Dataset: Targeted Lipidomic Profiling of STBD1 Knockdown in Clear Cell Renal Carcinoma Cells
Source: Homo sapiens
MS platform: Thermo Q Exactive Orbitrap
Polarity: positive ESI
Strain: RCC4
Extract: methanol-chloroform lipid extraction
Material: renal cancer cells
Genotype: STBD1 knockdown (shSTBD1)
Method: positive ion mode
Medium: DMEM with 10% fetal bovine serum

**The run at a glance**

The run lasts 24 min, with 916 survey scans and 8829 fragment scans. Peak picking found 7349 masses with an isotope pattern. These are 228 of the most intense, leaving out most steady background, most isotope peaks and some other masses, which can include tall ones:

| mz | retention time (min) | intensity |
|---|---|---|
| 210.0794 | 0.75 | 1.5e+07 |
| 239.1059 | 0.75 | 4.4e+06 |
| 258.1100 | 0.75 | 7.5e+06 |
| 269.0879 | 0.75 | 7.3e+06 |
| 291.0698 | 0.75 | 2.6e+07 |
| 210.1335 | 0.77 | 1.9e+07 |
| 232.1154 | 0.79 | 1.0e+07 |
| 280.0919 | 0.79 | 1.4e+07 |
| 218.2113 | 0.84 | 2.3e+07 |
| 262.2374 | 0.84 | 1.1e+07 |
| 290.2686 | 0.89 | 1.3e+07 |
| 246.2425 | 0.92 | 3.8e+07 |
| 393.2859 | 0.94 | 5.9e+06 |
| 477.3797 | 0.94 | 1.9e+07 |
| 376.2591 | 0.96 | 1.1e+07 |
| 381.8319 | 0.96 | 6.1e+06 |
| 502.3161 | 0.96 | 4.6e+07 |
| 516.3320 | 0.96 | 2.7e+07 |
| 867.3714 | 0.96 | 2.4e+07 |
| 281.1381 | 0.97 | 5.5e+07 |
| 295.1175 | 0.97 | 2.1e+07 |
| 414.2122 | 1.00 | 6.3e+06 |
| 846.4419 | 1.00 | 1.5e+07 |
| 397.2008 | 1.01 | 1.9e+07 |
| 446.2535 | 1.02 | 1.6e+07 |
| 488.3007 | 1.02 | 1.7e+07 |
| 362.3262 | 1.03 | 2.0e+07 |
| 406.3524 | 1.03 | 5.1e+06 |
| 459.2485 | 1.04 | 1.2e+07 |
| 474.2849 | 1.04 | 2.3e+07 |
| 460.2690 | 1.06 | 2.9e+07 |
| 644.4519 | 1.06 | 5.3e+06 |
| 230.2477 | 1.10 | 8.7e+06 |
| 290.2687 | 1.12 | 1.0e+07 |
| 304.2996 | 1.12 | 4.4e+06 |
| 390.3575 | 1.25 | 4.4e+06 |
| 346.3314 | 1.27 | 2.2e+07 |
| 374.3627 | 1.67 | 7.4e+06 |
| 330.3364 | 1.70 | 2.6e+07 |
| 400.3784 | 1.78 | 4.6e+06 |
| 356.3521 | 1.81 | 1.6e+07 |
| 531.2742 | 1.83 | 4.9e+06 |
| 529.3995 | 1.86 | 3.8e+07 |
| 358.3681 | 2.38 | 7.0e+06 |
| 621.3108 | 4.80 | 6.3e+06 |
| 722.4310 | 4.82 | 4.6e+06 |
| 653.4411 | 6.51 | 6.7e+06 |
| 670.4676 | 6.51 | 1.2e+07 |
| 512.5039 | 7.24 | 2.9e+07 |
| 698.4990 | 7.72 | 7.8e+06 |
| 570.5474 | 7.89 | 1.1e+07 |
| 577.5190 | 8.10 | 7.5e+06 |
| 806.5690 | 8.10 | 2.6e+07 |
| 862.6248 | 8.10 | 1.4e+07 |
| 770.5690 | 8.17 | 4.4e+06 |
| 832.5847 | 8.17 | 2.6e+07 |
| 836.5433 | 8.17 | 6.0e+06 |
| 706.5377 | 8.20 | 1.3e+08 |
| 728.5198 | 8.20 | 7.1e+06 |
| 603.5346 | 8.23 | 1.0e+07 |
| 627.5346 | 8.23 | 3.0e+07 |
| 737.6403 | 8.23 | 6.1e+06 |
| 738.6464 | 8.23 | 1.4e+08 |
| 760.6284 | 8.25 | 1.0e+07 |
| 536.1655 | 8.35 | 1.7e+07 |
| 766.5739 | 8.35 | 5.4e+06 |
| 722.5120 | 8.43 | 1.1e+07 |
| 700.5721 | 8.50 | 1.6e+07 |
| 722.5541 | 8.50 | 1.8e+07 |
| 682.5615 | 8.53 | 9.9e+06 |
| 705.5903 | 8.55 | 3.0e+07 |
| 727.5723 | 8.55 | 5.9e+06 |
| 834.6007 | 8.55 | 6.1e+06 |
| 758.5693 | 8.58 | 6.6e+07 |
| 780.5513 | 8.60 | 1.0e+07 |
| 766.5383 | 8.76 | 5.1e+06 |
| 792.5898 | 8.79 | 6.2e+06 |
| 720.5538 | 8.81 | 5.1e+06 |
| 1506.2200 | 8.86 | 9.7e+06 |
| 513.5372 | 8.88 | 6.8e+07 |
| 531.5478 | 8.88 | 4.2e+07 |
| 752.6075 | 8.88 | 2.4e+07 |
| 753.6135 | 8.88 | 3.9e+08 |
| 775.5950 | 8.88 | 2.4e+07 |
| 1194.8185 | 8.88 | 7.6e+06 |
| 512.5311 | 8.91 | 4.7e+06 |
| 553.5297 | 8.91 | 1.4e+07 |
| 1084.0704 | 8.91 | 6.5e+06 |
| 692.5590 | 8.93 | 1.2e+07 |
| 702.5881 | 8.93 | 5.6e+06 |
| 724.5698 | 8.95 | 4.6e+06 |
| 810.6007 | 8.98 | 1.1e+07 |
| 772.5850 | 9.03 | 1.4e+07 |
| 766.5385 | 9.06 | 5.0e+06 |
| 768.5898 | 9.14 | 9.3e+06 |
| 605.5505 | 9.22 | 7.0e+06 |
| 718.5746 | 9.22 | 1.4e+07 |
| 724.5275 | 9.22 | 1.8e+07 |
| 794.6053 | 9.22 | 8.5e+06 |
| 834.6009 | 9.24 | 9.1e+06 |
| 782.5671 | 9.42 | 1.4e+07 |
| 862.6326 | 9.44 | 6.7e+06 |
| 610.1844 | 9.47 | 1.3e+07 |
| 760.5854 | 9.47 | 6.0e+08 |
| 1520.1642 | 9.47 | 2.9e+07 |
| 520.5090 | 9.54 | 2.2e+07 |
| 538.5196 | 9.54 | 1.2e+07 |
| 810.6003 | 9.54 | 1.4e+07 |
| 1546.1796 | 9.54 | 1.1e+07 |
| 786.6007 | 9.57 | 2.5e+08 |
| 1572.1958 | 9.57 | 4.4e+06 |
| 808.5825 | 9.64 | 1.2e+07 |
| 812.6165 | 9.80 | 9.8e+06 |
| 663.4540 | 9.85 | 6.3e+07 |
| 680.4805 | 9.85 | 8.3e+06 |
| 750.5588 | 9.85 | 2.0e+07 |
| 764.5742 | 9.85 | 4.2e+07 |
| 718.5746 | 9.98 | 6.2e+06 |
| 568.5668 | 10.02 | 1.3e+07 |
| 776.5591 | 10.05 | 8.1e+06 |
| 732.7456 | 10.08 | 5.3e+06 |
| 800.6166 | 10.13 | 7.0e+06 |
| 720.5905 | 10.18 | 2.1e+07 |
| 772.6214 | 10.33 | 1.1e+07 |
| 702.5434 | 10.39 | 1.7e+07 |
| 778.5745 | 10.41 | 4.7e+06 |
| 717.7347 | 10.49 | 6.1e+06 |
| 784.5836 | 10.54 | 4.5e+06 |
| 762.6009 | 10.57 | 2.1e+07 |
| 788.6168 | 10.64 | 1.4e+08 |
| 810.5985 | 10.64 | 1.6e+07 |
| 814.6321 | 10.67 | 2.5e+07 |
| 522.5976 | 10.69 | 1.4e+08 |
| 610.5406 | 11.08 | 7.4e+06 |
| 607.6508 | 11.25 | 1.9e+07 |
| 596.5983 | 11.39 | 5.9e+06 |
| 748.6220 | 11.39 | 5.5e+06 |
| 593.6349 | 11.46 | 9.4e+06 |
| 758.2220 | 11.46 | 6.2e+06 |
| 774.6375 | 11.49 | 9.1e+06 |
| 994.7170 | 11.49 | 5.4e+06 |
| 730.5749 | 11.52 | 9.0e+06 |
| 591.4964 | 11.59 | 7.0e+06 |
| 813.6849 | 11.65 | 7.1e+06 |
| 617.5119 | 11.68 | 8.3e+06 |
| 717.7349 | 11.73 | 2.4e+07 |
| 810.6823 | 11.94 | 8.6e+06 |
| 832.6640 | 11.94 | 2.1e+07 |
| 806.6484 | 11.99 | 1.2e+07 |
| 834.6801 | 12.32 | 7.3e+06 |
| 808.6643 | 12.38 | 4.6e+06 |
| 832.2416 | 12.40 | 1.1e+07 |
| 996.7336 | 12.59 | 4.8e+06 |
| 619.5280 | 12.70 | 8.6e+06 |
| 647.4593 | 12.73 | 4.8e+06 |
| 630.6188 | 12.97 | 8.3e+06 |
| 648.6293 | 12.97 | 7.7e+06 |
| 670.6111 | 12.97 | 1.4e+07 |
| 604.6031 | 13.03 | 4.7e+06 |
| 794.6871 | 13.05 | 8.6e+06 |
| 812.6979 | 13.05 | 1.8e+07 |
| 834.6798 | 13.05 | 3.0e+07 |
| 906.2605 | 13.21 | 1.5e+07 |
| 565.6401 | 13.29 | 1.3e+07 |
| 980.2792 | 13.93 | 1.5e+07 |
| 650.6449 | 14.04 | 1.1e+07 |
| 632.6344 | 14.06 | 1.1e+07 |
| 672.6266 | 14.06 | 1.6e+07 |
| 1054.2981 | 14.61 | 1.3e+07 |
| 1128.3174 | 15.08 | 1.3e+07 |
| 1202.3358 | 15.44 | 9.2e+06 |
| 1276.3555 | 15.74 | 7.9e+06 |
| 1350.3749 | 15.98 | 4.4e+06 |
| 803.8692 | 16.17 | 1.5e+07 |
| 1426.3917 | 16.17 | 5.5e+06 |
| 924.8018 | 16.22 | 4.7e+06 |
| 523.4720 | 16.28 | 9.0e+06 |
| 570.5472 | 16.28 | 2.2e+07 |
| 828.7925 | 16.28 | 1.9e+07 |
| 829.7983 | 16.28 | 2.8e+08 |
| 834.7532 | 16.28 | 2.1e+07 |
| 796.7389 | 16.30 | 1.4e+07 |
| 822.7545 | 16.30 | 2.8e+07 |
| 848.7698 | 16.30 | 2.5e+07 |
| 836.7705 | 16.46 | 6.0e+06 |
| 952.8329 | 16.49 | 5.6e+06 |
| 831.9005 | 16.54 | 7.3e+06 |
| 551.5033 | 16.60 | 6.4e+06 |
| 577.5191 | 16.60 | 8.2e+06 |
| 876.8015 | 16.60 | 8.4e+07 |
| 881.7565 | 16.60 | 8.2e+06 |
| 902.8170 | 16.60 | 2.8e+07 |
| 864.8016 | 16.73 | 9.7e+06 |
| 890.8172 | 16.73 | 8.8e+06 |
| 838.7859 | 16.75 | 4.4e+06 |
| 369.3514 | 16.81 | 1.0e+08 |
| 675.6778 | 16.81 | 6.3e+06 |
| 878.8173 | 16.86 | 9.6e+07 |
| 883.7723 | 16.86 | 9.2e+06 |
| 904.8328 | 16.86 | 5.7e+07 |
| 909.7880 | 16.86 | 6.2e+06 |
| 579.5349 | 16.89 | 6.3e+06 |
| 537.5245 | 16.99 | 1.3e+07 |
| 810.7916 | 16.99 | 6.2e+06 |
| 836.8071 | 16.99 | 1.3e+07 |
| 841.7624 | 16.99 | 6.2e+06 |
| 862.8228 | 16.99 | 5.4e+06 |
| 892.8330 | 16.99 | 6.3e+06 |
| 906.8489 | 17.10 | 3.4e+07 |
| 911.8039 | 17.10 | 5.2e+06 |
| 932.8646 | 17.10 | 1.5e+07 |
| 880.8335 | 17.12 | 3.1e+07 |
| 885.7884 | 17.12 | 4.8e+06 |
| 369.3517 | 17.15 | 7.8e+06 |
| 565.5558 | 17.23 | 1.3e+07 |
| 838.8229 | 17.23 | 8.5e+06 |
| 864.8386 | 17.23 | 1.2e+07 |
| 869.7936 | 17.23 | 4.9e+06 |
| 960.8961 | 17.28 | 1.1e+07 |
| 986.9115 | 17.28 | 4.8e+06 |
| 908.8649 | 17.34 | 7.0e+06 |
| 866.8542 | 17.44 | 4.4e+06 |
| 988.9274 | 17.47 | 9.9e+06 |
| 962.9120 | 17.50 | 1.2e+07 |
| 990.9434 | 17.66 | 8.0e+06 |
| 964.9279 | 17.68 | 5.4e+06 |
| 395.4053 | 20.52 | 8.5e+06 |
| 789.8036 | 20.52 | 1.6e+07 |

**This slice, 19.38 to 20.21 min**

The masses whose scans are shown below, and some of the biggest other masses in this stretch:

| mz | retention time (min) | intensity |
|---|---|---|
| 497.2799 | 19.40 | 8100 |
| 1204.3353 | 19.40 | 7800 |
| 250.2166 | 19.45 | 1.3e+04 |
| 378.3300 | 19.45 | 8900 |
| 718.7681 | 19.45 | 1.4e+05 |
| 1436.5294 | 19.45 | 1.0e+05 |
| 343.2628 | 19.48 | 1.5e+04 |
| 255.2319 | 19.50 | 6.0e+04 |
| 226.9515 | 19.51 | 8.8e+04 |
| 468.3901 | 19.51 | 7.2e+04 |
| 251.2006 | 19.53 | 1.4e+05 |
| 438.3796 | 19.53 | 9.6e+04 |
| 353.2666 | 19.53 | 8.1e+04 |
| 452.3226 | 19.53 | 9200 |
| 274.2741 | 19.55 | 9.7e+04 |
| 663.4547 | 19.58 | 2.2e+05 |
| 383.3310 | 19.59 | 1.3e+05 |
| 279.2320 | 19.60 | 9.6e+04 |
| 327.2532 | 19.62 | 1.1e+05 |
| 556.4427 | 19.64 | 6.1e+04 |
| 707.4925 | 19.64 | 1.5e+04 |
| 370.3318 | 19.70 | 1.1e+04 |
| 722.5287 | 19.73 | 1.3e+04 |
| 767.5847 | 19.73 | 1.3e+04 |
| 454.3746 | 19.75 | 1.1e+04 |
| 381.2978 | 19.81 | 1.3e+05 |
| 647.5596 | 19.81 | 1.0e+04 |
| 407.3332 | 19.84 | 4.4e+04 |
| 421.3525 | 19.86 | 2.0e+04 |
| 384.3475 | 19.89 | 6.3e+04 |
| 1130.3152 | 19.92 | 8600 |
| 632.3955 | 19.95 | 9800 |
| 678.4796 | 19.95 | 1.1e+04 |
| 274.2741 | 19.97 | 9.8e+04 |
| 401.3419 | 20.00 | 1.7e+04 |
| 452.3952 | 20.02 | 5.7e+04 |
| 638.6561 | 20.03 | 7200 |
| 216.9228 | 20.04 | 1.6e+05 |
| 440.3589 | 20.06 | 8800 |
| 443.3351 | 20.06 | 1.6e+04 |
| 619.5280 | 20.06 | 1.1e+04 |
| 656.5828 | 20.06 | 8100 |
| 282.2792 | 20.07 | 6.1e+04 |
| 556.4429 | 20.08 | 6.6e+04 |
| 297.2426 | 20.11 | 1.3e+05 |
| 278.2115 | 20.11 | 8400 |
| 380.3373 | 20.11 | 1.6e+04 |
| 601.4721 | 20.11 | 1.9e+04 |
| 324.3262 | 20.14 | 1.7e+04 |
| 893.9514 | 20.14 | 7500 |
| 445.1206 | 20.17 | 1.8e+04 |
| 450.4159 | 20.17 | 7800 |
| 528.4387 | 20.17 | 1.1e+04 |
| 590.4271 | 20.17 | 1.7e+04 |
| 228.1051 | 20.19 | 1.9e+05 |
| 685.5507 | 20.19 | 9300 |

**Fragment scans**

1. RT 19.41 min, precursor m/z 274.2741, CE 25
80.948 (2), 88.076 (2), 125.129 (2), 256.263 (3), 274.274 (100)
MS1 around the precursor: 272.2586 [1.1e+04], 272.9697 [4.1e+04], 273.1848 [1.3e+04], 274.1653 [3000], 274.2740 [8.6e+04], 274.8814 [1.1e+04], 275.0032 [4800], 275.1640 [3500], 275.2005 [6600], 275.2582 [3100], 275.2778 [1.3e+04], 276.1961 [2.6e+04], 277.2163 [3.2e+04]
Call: Composition C16H36NO2+; not identified further. This scan alone may not settle the call.

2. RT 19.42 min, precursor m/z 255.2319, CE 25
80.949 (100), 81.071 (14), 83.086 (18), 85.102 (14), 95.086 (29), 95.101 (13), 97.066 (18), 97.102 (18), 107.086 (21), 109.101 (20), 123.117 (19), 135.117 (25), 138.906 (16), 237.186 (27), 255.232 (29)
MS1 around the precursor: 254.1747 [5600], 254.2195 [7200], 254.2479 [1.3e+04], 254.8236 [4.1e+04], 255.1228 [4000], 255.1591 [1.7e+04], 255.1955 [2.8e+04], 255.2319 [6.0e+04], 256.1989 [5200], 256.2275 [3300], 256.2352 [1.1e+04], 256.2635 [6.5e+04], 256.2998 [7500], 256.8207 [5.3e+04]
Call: Composition C16H31O2+; not identified further. The spectrum may be mixed.
Fragment ions:
- 81.071: C6H9+ loss of C10H22O2
- 83.086: C6H11+ loss of C10H20O2
- 85.102: C6H13+ loss of C10H18O2
- 95.086: C7H11+ loss of C9H20O2
- 97.066: C6H9O+ loss of C10H22O
- 97.102: C7H13+ loss of C9H18O2
- 107.086: C8H11+
- 109.101: C8H13+ loss of C8H18O2
- 123.117: C9H15+ loss of C7H16O2
- 135.117: C10H15+
- 255.232: precursor
Possible structures for C16H30O2 [M+H]+ (probability):
- 11Z-Tetradecenyl acetate, CCC=CCCCCCCCCCCOC(C)=O 8%
- 16-Hexadecanolide, O=C1CCCCCCCCCCCCCCCO1 6%
- other 86%

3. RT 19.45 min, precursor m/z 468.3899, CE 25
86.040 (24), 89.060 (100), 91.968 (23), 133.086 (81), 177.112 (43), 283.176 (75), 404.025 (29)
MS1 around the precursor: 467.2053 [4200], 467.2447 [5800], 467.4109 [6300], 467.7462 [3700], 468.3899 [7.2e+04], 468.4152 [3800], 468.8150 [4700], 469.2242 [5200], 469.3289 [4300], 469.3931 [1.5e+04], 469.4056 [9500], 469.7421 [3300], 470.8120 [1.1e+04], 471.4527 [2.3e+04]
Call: Likely formula C24H50O7 ([M+NH4]+, ion C24H54NO7+).
Fragment ions:
- 283.176: C12H27O7+ loss of C12H27N
Possible structures for C24H50O7 [M+NH4]+ (probability):
- Hexaethylene glycol monododecyl ether, CCCCCCCCCCCCOCCOCCOCCOCCOCCOCCO 15%
- CCCCCCCCCCC(C)OCCOCCOCCOCCOCCOCCO (in silico) 5%
- CCCCCCCC(CCCC)OCCOCCOCCOCCOCCOCCO 4%
- other 76%

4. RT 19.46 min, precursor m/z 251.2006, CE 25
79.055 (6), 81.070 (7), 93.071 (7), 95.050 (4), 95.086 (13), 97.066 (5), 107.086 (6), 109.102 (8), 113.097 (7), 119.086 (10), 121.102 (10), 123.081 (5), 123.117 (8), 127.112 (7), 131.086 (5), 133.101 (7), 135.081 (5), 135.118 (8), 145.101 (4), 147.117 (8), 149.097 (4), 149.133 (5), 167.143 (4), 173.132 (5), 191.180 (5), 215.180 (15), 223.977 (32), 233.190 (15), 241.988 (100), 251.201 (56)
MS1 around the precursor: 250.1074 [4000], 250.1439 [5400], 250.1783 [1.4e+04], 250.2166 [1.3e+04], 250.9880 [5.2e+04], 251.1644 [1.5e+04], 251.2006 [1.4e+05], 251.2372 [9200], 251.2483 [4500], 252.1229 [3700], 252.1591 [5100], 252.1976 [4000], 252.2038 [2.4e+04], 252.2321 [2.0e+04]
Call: Composition C16H27O2+; not identified further.

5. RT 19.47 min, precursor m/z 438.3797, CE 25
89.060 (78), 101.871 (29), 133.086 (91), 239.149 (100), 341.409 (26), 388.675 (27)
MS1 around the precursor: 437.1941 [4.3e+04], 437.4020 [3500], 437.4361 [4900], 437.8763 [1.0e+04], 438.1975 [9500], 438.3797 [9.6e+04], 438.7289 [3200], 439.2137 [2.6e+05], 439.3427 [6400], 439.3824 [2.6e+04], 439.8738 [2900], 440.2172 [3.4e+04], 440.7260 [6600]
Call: Ion formula probably C23H52NO6+. This scan alone may not settle the call.

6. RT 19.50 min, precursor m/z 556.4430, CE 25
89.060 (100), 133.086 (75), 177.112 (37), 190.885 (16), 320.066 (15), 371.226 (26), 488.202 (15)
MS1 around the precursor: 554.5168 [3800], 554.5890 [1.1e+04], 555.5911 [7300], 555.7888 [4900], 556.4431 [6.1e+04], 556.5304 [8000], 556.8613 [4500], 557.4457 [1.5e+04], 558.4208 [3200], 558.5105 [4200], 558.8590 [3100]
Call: [M+NH4]+ of C28H58O9; a weak lead is Octaethylene glycol monododecyl ether, CCCCCCCCCCCCOCCOCCOCCOCCOCCOCCOCCOCCO or something close to it. Likely class: Organooxygen compounds. This scan alone may not settle the call.
Fragment ions:
- 89.060: C4H9O2+
- 133.086: C6H13O3+
- 177.112: C8H17O4+

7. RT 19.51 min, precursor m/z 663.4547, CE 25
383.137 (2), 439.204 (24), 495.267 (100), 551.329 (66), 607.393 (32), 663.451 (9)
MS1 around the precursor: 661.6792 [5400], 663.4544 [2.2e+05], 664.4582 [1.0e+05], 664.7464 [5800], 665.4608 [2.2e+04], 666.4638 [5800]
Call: [M+H]+ of C42H63O4P, probably Tris(2,4-di-tert-butylphenyl)phosphate, CC(C)(C)c1ccc(OP(=O)(Oc2ccc(C(C)(C)C)cc2C(C)(C)C)Oc2ccc(C(C)(C)C)cc2C(C)(C)C)c(C(C)(C)C)c1.

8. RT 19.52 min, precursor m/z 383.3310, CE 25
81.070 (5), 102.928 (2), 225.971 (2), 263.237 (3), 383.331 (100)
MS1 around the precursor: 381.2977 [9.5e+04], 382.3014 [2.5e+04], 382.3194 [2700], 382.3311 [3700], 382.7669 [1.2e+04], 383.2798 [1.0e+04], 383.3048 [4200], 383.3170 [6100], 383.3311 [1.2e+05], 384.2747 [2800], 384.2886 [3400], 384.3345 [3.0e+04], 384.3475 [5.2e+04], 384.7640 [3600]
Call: Ion formula probably C27H43O+.
Fragment ions:
- 81.070: C6H9+
- 263.237: C18H31O+ loss of C9H12
- 383.331: precursor

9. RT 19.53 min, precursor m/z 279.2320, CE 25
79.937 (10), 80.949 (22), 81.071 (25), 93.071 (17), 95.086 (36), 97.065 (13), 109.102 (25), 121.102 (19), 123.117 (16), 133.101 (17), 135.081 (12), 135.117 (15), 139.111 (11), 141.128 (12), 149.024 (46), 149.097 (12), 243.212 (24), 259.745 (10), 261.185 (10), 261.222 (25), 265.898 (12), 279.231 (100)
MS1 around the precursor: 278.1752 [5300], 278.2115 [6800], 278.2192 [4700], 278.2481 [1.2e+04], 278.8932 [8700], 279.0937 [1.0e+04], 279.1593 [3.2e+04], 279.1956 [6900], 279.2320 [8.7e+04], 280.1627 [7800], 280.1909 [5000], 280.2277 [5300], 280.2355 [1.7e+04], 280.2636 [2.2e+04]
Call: Neutral losses: H2O to 261.222, 2 H2O to 243.212. Fragments with one fitting formula: 149.097 C10H13O+, 141.128 C9H17O+, 135.081 C9H11O+, 133.101 C10H13+, 123.117 C9H15+, 121.102 C9H13+, 109.102 C8H13+, 97.065 C6H9O+, 95.086 C7H11+, 93.071 C7H9+, 81.071 C6H9+.

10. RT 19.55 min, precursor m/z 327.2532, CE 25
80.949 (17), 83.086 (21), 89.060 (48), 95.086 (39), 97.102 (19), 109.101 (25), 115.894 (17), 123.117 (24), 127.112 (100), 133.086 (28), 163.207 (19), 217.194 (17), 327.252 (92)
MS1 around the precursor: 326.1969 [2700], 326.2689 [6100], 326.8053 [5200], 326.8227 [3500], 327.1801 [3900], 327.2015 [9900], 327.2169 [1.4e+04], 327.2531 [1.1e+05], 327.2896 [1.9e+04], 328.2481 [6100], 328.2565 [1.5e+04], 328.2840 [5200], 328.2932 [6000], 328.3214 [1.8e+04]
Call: Formula candidates: C19H35O4+ 0.81. Top candidate: [M+H]+ of C19H34O4. Assuming C19H35O4+: assigned ions: 127.112 C8H15O+, 123.117 C9H15+, 109.101 C8H13+, 97.102 C7H13+, 95.086 C7H11+, 83.086 C6H11+.

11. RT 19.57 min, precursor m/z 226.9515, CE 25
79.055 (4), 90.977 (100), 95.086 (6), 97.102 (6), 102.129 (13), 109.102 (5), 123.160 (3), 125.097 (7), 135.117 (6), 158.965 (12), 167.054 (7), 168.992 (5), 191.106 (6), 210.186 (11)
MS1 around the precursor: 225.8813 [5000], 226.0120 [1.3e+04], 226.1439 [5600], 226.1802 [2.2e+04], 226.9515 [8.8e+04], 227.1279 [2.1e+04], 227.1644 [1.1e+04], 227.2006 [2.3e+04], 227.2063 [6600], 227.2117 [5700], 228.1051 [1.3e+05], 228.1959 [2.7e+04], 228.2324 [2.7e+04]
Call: Reads as salt cluster ion.

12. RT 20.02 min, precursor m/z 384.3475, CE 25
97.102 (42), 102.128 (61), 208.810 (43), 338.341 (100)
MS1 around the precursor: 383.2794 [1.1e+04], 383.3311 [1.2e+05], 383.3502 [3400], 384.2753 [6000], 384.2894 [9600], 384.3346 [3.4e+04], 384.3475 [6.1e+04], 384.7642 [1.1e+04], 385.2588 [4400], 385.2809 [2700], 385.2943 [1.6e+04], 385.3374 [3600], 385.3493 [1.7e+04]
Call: Ion formula probably C23H46NO3+.

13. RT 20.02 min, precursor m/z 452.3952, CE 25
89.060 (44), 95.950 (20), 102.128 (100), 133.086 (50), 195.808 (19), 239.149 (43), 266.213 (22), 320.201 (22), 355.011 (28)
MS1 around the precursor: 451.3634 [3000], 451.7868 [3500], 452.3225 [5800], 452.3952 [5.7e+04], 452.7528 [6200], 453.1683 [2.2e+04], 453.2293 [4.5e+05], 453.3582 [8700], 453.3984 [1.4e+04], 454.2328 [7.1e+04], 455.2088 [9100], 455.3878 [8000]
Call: Ion formula probably C24H54NO6+.
Fragment ions:
- 239.149: C10H23O6+

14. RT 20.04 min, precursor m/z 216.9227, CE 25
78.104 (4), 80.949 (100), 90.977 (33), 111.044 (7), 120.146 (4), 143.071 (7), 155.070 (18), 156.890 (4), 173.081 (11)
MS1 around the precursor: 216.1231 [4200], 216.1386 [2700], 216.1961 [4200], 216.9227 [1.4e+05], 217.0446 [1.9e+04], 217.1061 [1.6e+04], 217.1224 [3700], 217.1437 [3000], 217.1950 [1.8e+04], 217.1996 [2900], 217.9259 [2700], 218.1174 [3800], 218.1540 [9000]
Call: Probably not a sample metabolite as such: salt cluster ion, C2H2O4ClNa4+.

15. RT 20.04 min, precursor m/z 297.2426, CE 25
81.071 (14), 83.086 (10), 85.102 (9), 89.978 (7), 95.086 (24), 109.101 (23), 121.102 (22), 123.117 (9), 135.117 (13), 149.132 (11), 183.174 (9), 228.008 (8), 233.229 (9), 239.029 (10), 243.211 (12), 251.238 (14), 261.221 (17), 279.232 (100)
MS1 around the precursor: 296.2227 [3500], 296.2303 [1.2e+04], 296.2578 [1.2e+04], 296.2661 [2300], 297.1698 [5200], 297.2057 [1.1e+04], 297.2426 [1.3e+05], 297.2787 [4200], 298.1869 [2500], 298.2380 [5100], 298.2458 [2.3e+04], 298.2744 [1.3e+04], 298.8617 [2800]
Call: Composition C18H33O3+; not identified further.

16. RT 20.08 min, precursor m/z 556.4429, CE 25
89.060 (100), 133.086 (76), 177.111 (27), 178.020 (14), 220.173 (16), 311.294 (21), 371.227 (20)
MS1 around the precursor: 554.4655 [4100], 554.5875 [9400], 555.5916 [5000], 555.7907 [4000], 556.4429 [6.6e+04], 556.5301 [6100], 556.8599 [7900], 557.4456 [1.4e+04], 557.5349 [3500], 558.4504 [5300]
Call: [M+NH4]+ of C28H58O9; a weak lead is Octaethylene glycol monododecyl ether, CCCCCCCCCCCCOCCOCCOCCOCCOCCOCCOCCOCCO or something close to it. Likely class: Organooxygen compounds. This scan alone may not settle the call.
Fragment ions:
- 89.060: C4H9O2+
- 133.086: C6H13O3+

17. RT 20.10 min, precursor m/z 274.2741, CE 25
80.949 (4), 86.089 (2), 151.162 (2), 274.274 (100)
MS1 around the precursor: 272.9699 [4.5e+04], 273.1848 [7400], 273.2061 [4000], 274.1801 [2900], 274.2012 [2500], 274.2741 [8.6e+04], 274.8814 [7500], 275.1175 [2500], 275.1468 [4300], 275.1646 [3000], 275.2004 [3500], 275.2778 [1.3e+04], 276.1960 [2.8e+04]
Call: Ion formula probably C16H36NO2+.

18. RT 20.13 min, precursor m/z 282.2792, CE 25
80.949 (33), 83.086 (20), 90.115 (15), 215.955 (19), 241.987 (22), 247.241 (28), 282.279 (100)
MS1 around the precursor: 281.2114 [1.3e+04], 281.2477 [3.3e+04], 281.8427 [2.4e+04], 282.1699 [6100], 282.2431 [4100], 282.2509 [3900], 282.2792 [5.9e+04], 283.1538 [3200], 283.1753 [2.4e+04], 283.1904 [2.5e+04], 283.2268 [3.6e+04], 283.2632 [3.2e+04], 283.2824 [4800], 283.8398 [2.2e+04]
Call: Composition C18H36NO+; not identified further. This scan alone may not settle the call.

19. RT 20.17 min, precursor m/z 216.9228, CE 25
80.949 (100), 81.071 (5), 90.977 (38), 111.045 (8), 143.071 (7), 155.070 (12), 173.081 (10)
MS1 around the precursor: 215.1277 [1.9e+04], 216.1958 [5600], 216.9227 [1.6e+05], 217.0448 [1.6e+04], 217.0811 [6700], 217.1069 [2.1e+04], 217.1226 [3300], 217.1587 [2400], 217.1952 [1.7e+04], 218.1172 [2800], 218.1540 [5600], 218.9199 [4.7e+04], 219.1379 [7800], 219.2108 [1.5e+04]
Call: Probably not a sample metabolite as such: salt cluster ion, C2H2O4ClNa4+.

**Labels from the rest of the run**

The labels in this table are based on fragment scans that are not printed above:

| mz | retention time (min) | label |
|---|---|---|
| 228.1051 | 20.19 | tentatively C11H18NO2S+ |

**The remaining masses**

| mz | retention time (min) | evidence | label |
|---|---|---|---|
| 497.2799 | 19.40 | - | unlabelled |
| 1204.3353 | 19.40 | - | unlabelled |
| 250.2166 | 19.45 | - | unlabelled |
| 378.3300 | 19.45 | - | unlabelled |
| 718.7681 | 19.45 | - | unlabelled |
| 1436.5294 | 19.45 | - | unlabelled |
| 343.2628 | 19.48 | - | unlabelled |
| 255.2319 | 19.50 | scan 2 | C16H31O2+ (the spectrum may be mixed) |
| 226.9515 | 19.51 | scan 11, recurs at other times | probably a salt cluster ion (perhaps background, or a peak's tail) |
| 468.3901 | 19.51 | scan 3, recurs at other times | probably C24H50O7 [M+NH4]+ (perhaps background, or a peak's tail) |
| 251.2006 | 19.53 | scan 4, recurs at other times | probably C16H27O2+ (perhaps background, or a peak's tail) |
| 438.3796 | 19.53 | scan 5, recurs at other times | tentatively C23H52NO6+ (perhaps background, or a peak's tail) |
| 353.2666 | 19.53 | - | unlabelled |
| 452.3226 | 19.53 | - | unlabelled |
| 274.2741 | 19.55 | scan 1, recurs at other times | probably C16H36NO2+ (perhaps background, or a peak's tail) |
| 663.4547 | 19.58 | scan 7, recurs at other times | likely Tris(2,4-di-tert-butylphenyl)phosphate, C42H63O4P [M+H]+, usually a lab contaminant (perhaps background, or a peak's tail) |
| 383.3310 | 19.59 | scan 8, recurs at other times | tentatively C27H43O+ (perhaps background, or a peak's tail) |
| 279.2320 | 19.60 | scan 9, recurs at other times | unlabelled (perhaps background, or a peak's tail) |
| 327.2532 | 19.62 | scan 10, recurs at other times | unlabelled (perhaps background, or a peak's tail) |
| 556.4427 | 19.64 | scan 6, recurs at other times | tentatively Octaethylene glycol monododecyl ether or an isomer, C28H58O9 [M+NH4]+, usually a lab contaminant (perhaps background, or a peak's tail) |
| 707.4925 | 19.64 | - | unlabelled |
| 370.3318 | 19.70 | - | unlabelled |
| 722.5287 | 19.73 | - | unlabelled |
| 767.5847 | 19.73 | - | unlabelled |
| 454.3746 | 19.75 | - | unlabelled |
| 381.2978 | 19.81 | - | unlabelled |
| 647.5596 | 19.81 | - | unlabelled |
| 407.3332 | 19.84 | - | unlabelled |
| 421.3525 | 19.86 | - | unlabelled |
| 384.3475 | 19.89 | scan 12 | tentatively C23H46NO3+ |
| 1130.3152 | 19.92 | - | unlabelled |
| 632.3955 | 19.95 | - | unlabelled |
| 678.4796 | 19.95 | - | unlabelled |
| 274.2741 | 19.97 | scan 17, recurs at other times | tentatively C16H36NO2+ (perhaps background, or a peak's tail) |
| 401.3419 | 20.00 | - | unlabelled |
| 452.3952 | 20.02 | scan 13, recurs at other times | tentatively C24H54NO6+ (perhaps background, or a peak's tail) |
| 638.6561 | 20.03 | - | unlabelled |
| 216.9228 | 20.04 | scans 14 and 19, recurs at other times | probably a salt cluster ion (perhaps background, or a peak's tail) |
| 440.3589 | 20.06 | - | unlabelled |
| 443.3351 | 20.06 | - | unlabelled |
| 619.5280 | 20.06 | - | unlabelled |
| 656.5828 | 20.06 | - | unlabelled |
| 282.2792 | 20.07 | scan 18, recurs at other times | probably C18H36NO+ (perhaps background, or a peak's tail) |
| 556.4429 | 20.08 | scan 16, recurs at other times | tentatively Octaethylene glycol monododecyl ether or an isomer, C28H58O9 [M+NH4]+, usually a lab contaminant (perhaps background, or a peak's tail) |
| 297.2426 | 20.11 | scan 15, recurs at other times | probably C18H33O3+ (perhaps background, or a peak's tail) |
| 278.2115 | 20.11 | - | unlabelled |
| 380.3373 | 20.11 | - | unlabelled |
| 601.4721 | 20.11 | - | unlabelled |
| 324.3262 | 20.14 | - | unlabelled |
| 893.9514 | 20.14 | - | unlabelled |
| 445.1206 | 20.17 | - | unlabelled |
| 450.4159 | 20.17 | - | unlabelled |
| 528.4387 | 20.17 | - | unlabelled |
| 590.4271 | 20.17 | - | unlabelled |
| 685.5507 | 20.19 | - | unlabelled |